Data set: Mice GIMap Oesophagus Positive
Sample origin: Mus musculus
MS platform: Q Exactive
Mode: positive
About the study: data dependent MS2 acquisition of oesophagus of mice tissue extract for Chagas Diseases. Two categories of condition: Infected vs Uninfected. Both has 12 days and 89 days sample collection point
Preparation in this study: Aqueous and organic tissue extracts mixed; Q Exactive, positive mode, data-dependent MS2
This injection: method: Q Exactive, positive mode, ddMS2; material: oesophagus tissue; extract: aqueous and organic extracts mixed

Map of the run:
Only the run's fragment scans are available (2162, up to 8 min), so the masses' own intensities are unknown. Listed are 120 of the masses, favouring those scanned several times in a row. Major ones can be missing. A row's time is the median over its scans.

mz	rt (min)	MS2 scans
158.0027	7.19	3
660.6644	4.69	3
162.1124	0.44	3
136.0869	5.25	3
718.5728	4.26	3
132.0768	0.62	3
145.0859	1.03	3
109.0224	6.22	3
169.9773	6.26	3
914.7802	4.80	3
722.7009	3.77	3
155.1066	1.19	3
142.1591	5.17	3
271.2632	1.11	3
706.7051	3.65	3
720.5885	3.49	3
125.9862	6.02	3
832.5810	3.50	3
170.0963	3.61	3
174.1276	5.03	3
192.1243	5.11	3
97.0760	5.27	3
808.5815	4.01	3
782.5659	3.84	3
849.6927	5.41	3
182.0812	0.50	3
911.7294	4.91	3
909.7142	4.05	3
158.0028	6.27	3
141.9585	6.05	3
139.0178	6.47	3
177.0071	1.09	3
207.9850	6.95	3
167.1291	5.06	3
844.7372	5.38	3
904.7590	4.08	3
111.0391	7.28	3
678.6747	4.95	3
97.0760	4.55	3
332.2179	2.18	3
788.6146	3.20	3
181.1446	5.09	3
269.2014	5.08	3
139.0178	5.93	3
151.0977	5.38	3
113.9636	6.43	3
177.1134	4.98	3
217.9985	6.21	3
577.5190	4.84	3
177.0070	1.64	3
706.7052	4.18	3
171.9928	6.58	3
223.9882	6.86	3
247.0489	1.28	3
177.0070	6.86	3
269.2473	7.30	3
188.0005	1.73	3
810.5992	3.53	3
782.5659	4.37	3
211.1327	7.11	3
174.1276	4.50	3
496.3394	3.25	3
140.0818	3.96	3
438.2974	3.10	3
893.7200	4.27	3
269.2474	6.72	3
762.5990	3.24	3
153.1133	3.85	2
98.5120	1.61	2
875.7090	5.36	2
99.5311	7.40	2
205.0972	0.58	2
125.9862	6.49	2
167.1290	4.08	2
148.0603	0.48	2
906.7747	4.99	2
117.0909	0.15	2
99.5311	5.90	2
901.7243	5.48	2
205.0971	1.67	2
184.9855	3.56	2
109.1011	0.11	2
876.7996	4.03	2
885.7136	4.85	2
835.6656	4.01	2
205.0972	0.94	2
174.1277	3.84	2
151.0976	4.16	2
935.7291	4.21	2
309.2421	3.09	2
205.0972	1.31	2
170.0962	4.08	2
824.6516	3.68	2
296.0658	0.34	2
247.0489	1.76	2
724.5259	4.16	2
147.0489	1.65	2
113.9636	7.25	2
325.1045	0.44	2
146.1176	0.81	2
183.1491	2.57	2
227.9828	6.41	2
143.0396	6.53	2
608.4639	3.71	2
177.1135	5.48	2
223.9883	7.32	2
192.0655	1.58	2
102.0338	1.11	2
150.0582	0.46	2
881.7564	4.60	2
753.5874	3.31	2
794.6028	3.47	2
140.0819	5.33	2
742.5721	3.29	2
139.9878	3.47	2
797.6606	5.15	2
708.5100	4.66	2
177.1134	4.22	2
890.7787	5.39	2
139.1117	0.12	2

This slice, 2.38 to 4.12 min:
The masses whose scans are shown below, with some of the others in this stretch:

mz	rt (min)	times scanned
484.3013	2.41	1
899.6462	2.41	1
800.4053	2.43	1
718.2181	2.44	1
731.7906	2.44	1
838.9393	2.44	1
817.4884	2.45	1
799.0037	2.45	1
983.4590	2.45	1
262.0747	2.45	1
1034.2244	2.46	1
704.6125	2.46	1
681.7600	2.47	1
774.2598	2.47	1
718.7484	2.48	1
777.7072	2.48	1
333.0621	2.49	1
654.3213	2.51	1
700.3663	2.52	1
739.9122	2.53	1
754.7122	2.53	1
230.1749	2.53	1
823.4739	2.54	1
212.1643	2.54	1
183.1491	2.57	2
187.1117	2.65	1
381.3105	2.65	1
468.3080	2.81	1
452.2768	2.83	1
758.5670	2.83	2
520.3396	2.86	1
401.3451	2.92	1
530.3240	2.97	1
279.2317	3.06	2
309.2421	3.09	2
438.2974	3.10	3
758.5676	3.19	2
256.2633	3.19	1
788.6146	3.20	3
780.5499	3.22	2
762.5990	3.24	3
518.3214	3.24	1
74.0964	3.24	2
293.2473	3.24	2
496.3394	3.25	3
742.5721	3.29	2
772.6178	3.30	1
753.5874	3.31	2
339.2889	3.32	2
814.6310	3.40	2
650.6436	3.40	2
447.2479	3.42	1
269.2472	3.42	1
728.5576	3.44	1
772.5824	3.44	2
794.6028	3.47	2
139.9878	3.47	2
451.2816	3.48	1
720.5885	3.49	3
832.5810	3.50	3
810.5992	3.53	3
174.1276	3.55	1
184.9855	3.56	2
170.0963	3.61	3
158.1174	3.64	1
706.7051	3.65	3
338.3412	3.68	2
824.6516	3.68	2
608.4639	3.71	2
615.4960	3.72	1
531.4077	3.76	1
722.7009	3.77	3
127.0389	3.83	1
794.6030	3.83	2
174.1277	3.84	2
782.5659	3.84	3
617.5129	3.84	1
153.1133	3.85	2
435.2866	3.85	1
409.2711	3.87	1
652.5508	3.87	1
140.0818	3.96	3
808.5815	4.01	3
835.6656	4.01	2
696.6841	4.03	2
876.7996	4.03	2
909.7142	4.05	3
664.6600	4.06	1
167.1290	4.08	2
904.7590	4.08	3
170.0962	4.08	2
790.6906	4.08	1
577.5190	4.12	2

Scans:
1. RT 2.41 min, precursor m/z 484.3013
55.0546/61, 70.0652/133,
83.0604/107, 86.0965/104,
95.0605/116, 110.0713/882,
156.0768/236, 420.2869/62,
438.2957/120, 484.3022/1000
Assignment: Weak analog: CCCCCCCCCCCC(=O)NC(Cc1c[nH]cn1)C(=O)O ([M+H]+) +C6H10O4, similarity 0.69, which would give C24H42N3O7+. Formula candidates: C24H42N3O7+, score 0.85. Top candidate: [M+H]+ of C24H41N3O7. Under C24H42N3O7+: peaks explained: 438.2957 C23H40N3O5+, 420.2869 C23H38N3O4+, 156.0768 C6H10N3O2+, 110.0713 C5H8N3+, 95.0605 C5H7N2+, 86.0965 C5H12N+, 83.0604 C4H7N2+, 70.0652 C4H8N+, 55.0546 C4H7+. Mass differences fit CH2O2 to 438.2957.

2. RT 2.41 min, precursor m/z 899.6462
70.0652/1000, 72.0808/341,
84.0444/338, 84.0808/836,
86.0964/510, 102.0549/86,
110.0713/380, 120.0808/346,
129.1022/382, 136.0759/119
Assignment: Low-mass fragments fit 136.0759 C8H10NO+, 129.1022 C6H13N2O+, 120.0808 C8H10N+, 110.0713 C5H8N3+, 102.0549 C4H8NO2+, 86.0964 C5H12N+, 84.0808 C5H10N+, 84.0444 C4H6NO+, 72.0808 C4H10N+, 70.0652 C4H8N+.

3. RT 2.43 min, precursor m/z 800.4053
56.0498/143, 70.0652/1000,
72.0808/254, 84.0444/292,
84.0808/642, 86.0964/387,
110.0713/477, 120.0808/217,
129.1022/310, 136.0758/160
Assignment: Low-mass fragments fit 136.0758 C8H10NO+, 129.1022 C6H13N2O+, 120.0808 C8H10N+, 110.0713 C5H8N3+, 86.0964 C5H12N+, 84.0808 C5H10N+, 84.0444 C4H6NO+, 72.0808 C4H10N+, 70.0652 C4H8N+, 56.0498 C3H6N+.

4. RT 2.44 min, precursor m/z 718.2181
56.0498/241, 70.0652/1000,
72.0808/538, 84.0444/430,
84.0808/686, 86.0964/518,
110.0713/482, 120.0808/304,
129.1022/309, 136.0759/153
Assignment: Low-mass fragments fit 136.0759 C8H10NO+, 129.1022 C6H13N2O+, 120.0808 C8H10N+, 110.0713 C5H8N3+, 86.0964 C5H12N+, 84.0808 C5H10N+, 84.0444 C4H6NO+, 72.0808 C4H10N+, 70.0652 C4H8N+, 56.0498 C3H6N+.

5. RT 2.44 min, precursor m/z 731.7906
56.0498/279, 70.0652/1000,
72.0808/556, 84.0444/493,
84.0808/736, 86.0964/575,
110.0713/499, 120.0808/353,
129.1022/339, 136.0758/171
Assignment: Low-mass fragments fit 136.0758 C8H10NO+, 129.1022 C6H13N2O+, 120.0808 C8H10N+, 110.0713 C5H8N3+, 86.0964 C5H12N+, 84.0808 C5H10N+, 84.0444 C4H6NO+, 72.0808 C4H10N+, 70.0652 C4H8N+, 56.0498 C3H6N+.

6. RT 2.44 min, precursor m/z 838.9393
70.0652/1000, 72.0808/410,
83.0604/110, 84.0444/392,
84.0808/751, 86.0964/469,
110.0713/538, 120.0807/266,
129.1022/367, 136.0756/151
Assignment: Low-mass fragments fit 136.0756 C8H10NO+, 129.1022 C6H13N2O+, 120.0807 C8H10N+, 110.0713 C5H8N3+, 86.0964 C5H12N+, 84.0808 C5H10N+, 84.0444 C4H6NO+, 83.0604 C4H7N2+, 72.0808 C4H10N+, 70.0652 C4H8N+.

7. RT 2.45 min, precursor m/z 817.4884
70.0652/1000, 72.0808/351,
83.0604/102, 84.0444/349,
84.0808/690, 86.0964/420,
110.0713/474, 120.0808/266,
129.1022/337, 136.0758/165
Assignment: Low-mass fragments fit 136.0758 C8H10NO+, 129.1022 C6H13N2O+, 120.0808 C8H10N+, 110.0713 C5H8N3+, 86.0964 C5H12N+, 84.0808 C5H10N+, 84.0444 C4H6NO+, 83.0604 C4H7N2+, 72.0808 C4H10N+, 70.0652 C4H8N+.

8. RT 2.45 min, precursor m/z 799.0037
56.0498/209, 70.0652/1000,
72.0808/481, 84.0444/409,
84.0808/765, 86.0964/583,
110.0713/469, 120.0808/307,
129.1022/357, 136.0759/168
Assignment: Low-mass fragments fit 136.0759 C8H10NO+, 129.1022 C6H13N2O+, 120.0808 C8H10N+, 110.0713 C5H8N3+, 86.0964 C5H12N+, 84.0808 C5H10N+, 84.0444 C4H6NO+, 72.0808 C4H10N+, 70.0652 C4H8N+, 56.0498 C3H6N+.

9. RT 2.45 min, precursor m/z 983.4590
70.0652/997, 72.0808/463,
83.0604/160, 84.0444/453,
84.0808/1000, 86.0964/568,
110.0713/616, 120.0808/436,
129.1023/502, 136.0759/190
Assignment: Low-mass fragments fit 136.0759 C8H10NO+, 129.1023 C6H13N2O+, 120.0808 C8H10N+, 110.0713 C5H8N3+, 86.0964 C5H12N+, 84.0808 C5H10N+, 84.0444 C4H6NO+, 83.0604 C4H7N2+, 72.0808 C4H10N+, 70.0652 C4H8N+.

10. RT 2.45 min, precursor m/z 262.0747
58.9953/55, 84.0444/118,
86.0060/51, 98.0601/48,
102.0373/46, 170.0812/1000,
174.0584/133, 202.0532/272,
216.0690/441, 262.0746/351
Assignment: Tentative composition C10H16NO5S+. Confidence 0.75.
Assigned peaks: 58.9953 C2H3S+; 84.0444 C4H6NO+; 86.0060 C3H4NS+; 98.0601 C5H8NO+; 102.0373 C4H8NS+; 170.0812 C8H12NO3+; 174.0584 C7H12NO2S+; 202.0532 C8H12NO3S+; 216.0690 C9H14NO3S+; 262.0746 C10H16NO5S+ precursor

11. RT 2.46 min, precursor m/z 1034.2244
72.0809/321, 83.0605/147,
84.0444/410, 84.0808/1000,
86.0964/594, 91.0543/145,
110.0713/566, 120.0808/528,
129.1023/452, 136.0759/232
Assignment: Low-mass fragments fit 136.0759 C8H10NO+, 129.1023 C6H13N2O+, 120.0808 C8H10N+, 110.0713 C5H8N3+, 91.0543 C7H7+, 86.0964 C5H12N+, 84.0808 C5H10N+, 84.0444 C4H6NO+, 83.0605 C4H7N2+, 72.0809 C4H10N+.

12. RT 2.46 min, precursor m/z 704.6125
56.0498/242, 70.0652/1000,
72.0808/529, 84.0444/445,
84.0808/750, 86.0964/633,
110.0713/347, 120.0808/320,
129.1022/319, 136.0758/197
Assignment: Low-mass fragments fit 136.0758 C8H10NO+, 129.1022 C6H13N2O+, 120.0808 C8H10N+, 110.0713 C5H8N3+, 86.0964 C5H12N+, 84.0808 C5H10N+, 84.0444 C4H6NO+, 72.0808 C4H10N+, 70.0652 C4H8N+, 56.0498 C3H6N+.

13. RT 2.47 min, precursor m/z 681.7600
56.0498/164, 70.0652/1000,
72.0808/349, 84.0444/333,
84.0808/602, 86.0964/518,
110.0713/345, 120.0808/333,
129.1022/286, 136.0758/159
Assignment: Low-mass fragments fit 136.0758 C8H10NO+, 129.1022 C6H13N2O+, 120.0808 C8H10N+, 110.0713 C5H8N3+, 86.0964 C5H12N+, 84.0808 C5H10N+, 84.0444 C4H6NO+, 72.0808 C4H10N+, 70.0652 C4H8N+, 56.0498 C3H6N+.

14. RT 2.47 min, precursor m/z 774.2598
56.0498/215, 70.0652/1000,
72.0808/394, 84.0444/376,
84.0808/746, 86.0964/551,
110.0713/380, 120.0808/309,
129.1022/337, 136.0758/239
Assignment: Low-mass fragments fit 136.0758 C8H10NO+, 129.1022 C6H13N2O+, 120.0808 C8H10N+, 110.0713 C5H8N3+, 86.0964 C5H12N+, 84.0808 C5H10N+, 84.0444 C4H6NO+, 72.0808 C4H10N+, 70.0652 C4H8N+, 56.0498 C3H6N+.

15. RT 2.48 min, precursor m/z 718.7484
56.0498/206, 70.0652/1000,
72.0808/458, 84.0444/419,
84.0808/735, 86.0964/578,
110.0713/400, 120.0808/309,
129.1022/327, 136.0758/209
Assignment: Low-mass fragments fit 136.0758 C8H10NO+, 129.1022 C6H13N2O+, 120.0808 C8H10N+, 110.0713 C5H8N3+, 86.0964 C5H12N+, 84.0808 C5H10N+, 84.0444 C4H6NO+, 72.0808 C4H10N+, 70.0652 C4H8N+, 56.0498 C3H6N+.

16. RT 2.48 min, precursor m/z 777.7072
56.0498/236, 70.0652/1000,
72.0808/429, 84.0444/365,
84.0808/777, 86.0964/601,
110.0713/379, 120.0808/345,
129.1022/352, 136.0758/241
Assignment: Low-mass fragments fit 136.0758 C8H10NO+, 129.1022 C6H13N2O+, 120.0808 C8H10N+, 110.0713 C5H8N3+, 86.0964 C5H12N+, 84.0808 C5H10N+, 84.0444 C4H6NO+, 72.0808 C4H10N+, 70.0652 C4H8N+, 56.0498 C3H6N+.

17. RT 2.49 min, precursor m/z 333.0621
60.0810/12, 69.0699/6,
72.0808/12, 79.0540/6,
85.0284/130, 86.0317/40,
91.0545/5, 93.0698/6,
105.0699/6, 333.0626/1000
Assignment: Low-mass fragments fit 85.0284 C4H5O2+, 72.0808 C4H10N+, 60.0810 C3H10N+.

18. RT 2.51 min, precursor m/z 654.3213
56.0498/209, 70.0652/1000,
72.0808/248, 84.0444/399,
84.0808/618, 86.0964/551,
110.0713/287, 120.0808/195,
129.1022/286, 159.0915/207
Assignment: Low-mass fragments fit 159.0915 C10H11N2+, 129.1022 C6H13N2O+, 120.0808 C8H10N+, 110.0713 C5H8N3+, 86.0964 C5H12N+, 84.0808 C5H10N+, 84.0444 C4H6NO+, 72.0808 C4H10N+, 70.0652 C4H8N+, 56.0498 C3H6N+.

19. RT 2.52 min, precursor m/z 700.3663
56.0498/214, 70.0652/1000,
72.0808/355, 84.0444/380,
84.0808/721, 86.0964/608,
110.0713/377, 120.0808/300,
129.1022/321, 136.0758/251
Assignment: Low-mass fragments fit 136.0758 C8H10NO+, 129.1022 C6H13N2O+, 120.0808 C8H10N+, 110.0713 C5H8N3+, 86.0964 C5H12N+, 84.0808 C5H10N+, 84.0444 C4H6NO+, 72.0808 C4H10N+, 70.0652 C4H8N+, 56.0498 C3H6N+.

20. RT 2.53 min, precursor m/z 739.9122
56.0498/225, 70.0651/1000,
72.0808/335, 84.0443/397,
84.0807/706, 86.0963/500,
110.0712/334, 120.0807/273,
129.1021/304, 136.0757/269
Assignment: Low-mass fragments fit 136.0757 C8H10NO+, 129.1021 C6H13N2O+, 120.0807 C8H10N+, 110.0712 C5H8N3+, 86.0963 C5H12N+, 84.0807 C5H10N+, 84.0443 C4H6NO+, 72.0808 C4H10N+, 70.0651 C4H8N+, 56.0498 C3H6N+.

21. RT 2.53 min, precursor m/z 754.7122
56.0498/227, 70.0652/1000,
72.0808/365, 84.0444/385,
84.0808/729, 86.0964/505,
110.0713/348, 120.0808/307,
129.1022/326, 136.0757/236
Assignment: Low-mass fragments fit 136.0757 C8H10NO+, 129.1022 C6H13N2O+, 120.0808 C8H10N+, 110.0713 C5H8N3+, 86.0964 C5H12N+, 84.0808 C5H10N+, 84.0444 C4H6NO+, 72.0808 C4H10N+, 70.0652 C4H8N+, 56.0498 C3H6N+.

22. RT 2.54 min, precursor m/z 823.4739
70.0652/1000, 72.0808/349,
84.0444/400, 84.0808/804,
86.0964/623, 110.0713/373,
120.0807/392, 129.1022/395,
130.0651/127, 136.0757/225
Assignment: Low-mass fragments fit 136.0757 C8H10NO+, 130.0651 C9H8N+, 129.1022 C6H13N2O+, 120.0807 C8H10N+, 110.0713 C5H8N3+, 86.0964 C5H12N+, 84.0808 C5H10N+, 84.0444 C4H6NO+, 72.0808 C4H10N+, 70.0652 C4H8N+.

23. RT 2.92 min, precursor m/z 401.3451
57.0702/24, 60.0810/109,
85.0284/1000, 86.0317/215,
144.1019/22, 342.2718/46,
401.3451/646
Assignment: Ion formula C23H46NO4+; adduct and structure open. Confidence 0.92. Likely class: Fatty Acyls. The selected precursor is its M+1 isotope peak.

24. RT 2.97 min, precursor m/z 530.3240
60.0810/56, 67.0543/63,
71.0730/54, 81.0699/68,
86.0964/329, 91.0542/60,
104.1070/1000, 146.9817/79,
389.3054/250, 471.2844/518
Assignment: A weak lead: LPE 22:4, C27H48NO7P, [M+H]+. Confidence 0.58.
Assigned peaks: 60.0810 C3H10N+; 67.0543 C5H7+; 81.0699 C6H9+; 86.0964 C5H12N+; 91.0542 C7H7+; 104.1070 C5H14NO+; 389.3054 C25H41O3+

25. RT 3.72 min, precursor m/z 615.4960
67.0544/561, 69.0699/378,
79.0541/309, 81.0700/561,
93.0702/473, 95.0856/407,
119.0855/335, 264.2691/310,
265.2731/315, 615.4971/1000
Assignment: C39H67O5+; most likely C39H66O5 as [M+H]+. No structure assigned. Confidence 0.89.
Assigned peaks: 67.0544 C5H7+; 69.0699 C5H9+; 79.0541 C6H7+; 81.0700 C6H9+; 93.0702 C7H9+; 95.0856 C7H11+; 119.0855 C9H11+; 615.4971 C39H67O5+ precursor

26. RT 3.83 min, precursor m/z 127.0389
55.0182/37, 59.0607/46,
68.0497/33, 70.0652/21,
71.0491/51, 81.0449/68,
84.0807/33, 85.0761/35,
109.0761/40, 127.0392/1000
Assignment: Low-mass fragments fit 81.0449 C4H5N2+, 71.0491 C4H7O+, 55.0182 C3H3O+.

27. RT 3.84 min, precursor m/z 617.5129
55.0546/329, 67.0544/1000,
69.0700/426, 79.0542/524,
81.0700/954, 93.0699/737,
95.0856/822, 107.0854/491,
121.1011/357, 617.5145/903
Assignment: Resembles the [M+H]+ spectrum of DG 36:2 (m/z 621.5453); the precursor differs by -H4. 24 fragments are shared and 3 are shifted. Likely C39H68O5, observed as [M+H]+. Likely change: four fewer hydrogens (two more double bonds or rings). The link is tentative.
Assigned peaks: 55.0546 C4H7+; 67.0544 C5H7+; 69.0700 C5H9+; 79.0542 C6H7+; 81.0700 C6H9+; 93.0699 C7H9+; 95.0856 C7H11+; 107.0854 C8H11+; 121.1011 C9H13+; 617.5145 C39H69O5+ precursor

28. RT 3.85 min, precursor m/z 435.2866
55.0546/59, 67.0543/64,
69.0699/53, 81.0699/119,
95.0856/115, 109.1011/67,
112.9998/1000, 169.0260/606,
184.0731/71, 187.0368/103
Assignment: C22H44O6P+; most likely C22H43O6P as [M+H]+. No structure assigned. Confidence 0.98.
Chance of each structure for C22H43O6P [M+H]+: 0.15 CCCCCCCCC=CCCCCCCC=COCC(O)COP(=O)(O)OC (in silico); 0.85 none of these
Assigned peaks: 55.0546 C4H7+; 67.0543 C5H7+; 69.0699 C5H9+; 81.0699 C6H9+; 95.0856 C7H11+; 109.1011 C8H13+; 112.9998 CH6O4P+; 169.0260 C4H10O5P+; 187.0368 C4H12O6P+

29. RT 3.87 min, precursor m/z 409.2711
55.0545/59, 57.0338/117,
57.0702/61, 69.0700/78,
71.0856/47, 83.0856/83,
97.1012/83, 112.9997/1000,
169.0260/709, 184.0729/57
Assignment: Ion formula C22H42KO4+; adduct and structure open. This ion alone may not settle the call. Confidence 0.94.
Assigned peaks: 55.0545 C4H7+; 57.0338 C3H5O+; 57.0702 C4H9+; 69.0700 C5H9+; 71.0856 C5H11+; 83.0856 C6H11+; 97.1012 C7H13+; 112.9997 C3H6KO2+; 169.0260 C6H10KO3+

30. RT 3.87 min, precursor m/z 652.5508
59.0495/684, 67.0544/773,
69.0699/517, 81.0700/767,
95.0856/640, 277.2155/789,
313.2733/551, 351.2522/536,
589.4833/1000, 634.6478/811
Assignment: Ion formula C39H74NO6+; adduct and structure open. Confidence 0.98.
Assigned peaks: 59.0495 C3H7O+; 67.0544 C5H7+; 69.0699 C5H9+; 81.0700 C6H9+; 95.0856 C7H11+; 277.2155 C18H29O2+; 313.2733 C19H37O3+; 351.2522 C21H35O4+; 589.4833 C37H65O5+

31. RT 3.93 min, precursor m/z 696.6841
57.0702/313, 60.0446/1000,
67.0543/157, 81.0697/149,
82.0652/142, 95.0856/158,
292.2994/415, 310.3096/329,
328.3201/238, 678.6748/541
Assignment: C44H90NO4+; most likely C44H89NO4 as [M+H]+. No structure assigned. Confidence 0.93.
Assigned peaks: 57.0702 C4H9+; 60.0446 C2H6NO+; 67.0543 C5H7+; 81.0697 C6H9+; 82.0652 C5H8N+; 95.0856 C7H11+; 292.2994 C20H38N+; 310.3096 C20H40NO+; 328.3201 C20H42NO2+; 678.6748 C44H88NO3+

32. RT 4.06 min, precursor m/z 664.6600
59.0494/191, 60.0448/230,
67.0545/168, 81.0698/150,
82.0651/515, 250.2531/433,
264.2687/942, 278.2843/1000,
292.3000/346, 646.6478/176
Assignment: ceramide; Cer 43:1;O2; C43H85NO3; [M+H]+. Sum composition; the individual chains are not resolved.
Assigned peaks: 59.0494 C3H7O+; 60.0448 C2H6NO+; 67.0545 C5H7+; 81.0698 C6H9+; 82.0651 C5H8N+; 250.2531 C17H32N+; 264.2687 C18H34N+; 278.2843 C19H36N+; 292.3000 C20H38N+; 646.6478 C43H84NO2+

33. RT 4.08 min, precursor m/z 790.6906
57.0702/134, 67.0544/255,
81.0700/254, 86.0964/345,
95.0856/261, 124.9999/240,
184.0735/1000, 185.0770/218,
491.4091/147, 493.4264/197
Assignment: Low-mass fragments fit 95.0856 C7H11+, 86.0964 C5H12N+, 81.0700 C6H9+, 67.0544 C5H7+, 57.0702 C4H9+.

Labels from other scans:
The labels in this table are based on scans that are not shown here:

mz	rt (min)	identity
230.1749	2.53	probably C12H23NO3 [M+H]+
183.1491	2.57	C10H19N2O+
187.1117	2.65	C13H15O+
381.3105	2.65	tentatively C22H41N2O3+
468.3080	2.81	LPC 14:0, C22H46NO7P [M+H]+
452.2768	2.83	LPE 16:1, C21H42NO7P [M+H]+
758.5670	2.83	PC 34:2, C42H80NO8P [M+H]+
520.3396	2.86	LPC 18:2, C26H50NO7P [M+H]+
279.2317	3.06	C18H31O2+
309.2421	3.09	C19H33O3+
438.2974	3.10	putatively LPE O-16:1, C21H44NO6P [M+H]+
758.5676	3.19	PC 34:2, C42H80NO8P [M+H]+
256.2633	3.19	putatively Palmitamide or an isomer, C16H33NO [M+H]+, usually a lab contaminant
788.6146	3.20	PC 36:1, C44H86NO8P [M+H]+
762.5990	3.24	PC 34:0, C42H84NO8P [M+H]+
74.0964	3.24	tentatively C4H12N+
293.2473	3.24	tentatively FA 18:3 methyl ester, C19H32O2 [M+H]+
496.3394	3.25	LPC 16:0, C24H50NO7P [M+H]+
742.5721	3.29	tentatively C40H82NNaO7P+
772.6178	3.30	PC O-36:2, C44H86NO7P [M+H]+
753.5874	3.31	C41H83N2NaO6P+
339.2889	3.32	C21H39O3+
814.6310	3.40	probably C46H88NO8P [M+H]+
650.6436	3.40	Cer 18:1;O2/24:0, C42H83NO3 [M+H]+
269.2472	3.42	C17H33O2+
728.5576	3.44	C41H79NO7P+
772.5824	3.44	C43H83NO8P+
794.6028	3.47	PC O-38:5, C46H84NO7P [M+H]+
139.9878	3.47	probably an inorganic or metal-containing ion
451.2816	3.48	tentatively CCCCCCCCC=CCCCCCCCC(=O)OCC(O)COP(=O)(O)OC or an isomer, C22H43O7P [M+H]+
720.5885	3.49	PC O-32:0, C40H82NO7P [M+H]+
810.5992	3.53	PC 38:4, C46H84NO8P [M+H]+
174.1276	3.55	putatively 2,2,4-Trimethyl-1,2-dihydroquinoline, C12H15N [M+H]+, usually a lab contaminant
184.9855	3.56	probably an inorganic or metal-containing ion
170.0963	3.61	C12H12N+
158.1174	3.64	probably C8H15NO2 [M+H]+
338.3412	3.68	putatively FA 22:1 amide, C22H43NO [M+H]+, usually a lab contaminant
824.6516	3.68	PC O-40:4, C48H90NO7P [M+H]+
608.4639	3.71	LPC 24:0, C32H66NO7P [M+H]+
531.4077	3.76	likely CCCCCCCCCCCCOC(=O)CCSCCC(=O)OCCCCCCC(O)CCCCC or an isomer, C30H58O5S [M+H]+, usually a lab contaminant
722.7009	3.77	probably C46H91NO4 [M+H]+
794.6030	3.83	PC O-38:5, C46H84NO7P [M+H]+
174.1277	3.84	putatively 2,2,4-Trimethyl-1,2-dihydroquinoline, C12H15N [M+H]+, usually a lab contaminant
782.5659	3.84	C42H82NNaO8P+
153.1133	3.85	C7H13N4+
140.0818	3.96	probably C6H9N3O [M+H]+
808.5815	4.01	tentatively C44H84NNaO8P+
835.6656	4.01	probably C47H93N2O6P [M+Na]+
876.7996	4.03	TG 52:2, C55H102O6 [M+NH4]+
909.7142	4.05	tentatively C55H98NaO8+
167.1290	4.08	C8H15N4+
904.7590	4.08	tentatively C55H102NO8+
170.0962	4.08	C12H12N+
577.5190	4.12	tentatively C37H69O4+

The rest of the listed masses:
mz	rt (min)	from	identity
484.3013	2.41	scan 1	unassigned
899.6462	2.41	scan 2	unassigned
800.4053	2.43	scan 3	unassigned
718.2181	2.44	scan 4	unassigned
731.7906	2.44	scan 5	unassigned
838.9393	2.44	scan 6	unassigned
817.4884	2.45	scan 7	unassigned
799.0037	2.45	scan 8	unassigned
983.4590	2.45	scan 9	unassigned
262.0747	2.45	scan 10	tentatively C10H16NO5S+
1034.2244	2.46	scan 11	unassigned
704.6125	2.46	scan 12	unassigned
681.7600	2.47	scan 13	unassigned
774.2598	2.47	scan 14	unassigned
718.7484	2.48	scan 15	unassigned
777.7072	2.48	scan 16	unassigned
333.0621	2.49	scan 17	unassigned
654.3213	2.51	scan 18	unassigned
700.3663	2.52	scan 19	unassigned
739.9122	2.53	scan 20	unassigned
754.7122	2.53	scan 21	unassigned
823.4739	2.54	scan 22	unassigned
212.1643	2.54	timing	probably [M+H-H2O]+ of the molecule that gives 230.1749 (C12H23NO3)
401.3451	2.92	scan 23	perhaps an isotope peak of C23H46NO4+
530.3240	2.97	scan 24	tentatively LPE 22:4, C27H48NO7P [M+H]+
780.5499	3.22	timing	probably [M+Na]+ of the molecule that gives 758.5676 (PC 34:2)
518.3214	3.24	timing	probably [M+Na]+ of the molecule that gives 496.3394 (LPC 16:0)
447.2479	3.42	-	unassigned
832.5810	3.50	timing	probably [M+Na]+ of the molecule that gives 810.5992 (PC 38:4)
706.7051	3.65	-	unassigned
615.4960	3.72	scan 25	probably C39H66O5 [M+H]+
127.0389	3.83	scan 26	unassigned
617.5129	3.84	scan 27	probably C39H68O5 [M+H]+
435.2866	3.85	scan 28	probably C22H43O6P [M+H]+
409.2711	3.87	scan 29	probably C22H42KO4+
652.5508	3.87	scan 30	C39H74NO6+
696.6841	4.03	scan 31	probably C44H89NO4 [M+H]+
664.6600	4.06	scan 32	Cer 43:1;O2, C43H85NO3 [M+H]+
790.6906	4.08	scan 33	unassigned

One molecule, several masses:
- At 2.53 min, 2 masses probably come from one molecule, C12H23NO3: 230.1749 [M+H]+ and 212.1643 [M+H-H2O]+.
- At 3.19 min, 2 masses probably come from one molecule, PC 34:2 (C42H80NO8P): 758.5676 [M+H]+ and 780.5499 [M+Na]+.
- At 3.25 min, 2 masses probably come from one molecule, LPC 16:0 (C24H50NO7P): 496.3394 [M+H]+ and 518.3214 [M+Na]+.
- At 3.53 min, 2 masses probably come from one molecule, PC 38:4 (C46H84NO8P): 810.5992 [M+H]+ and 832.5810 [M+Na]+.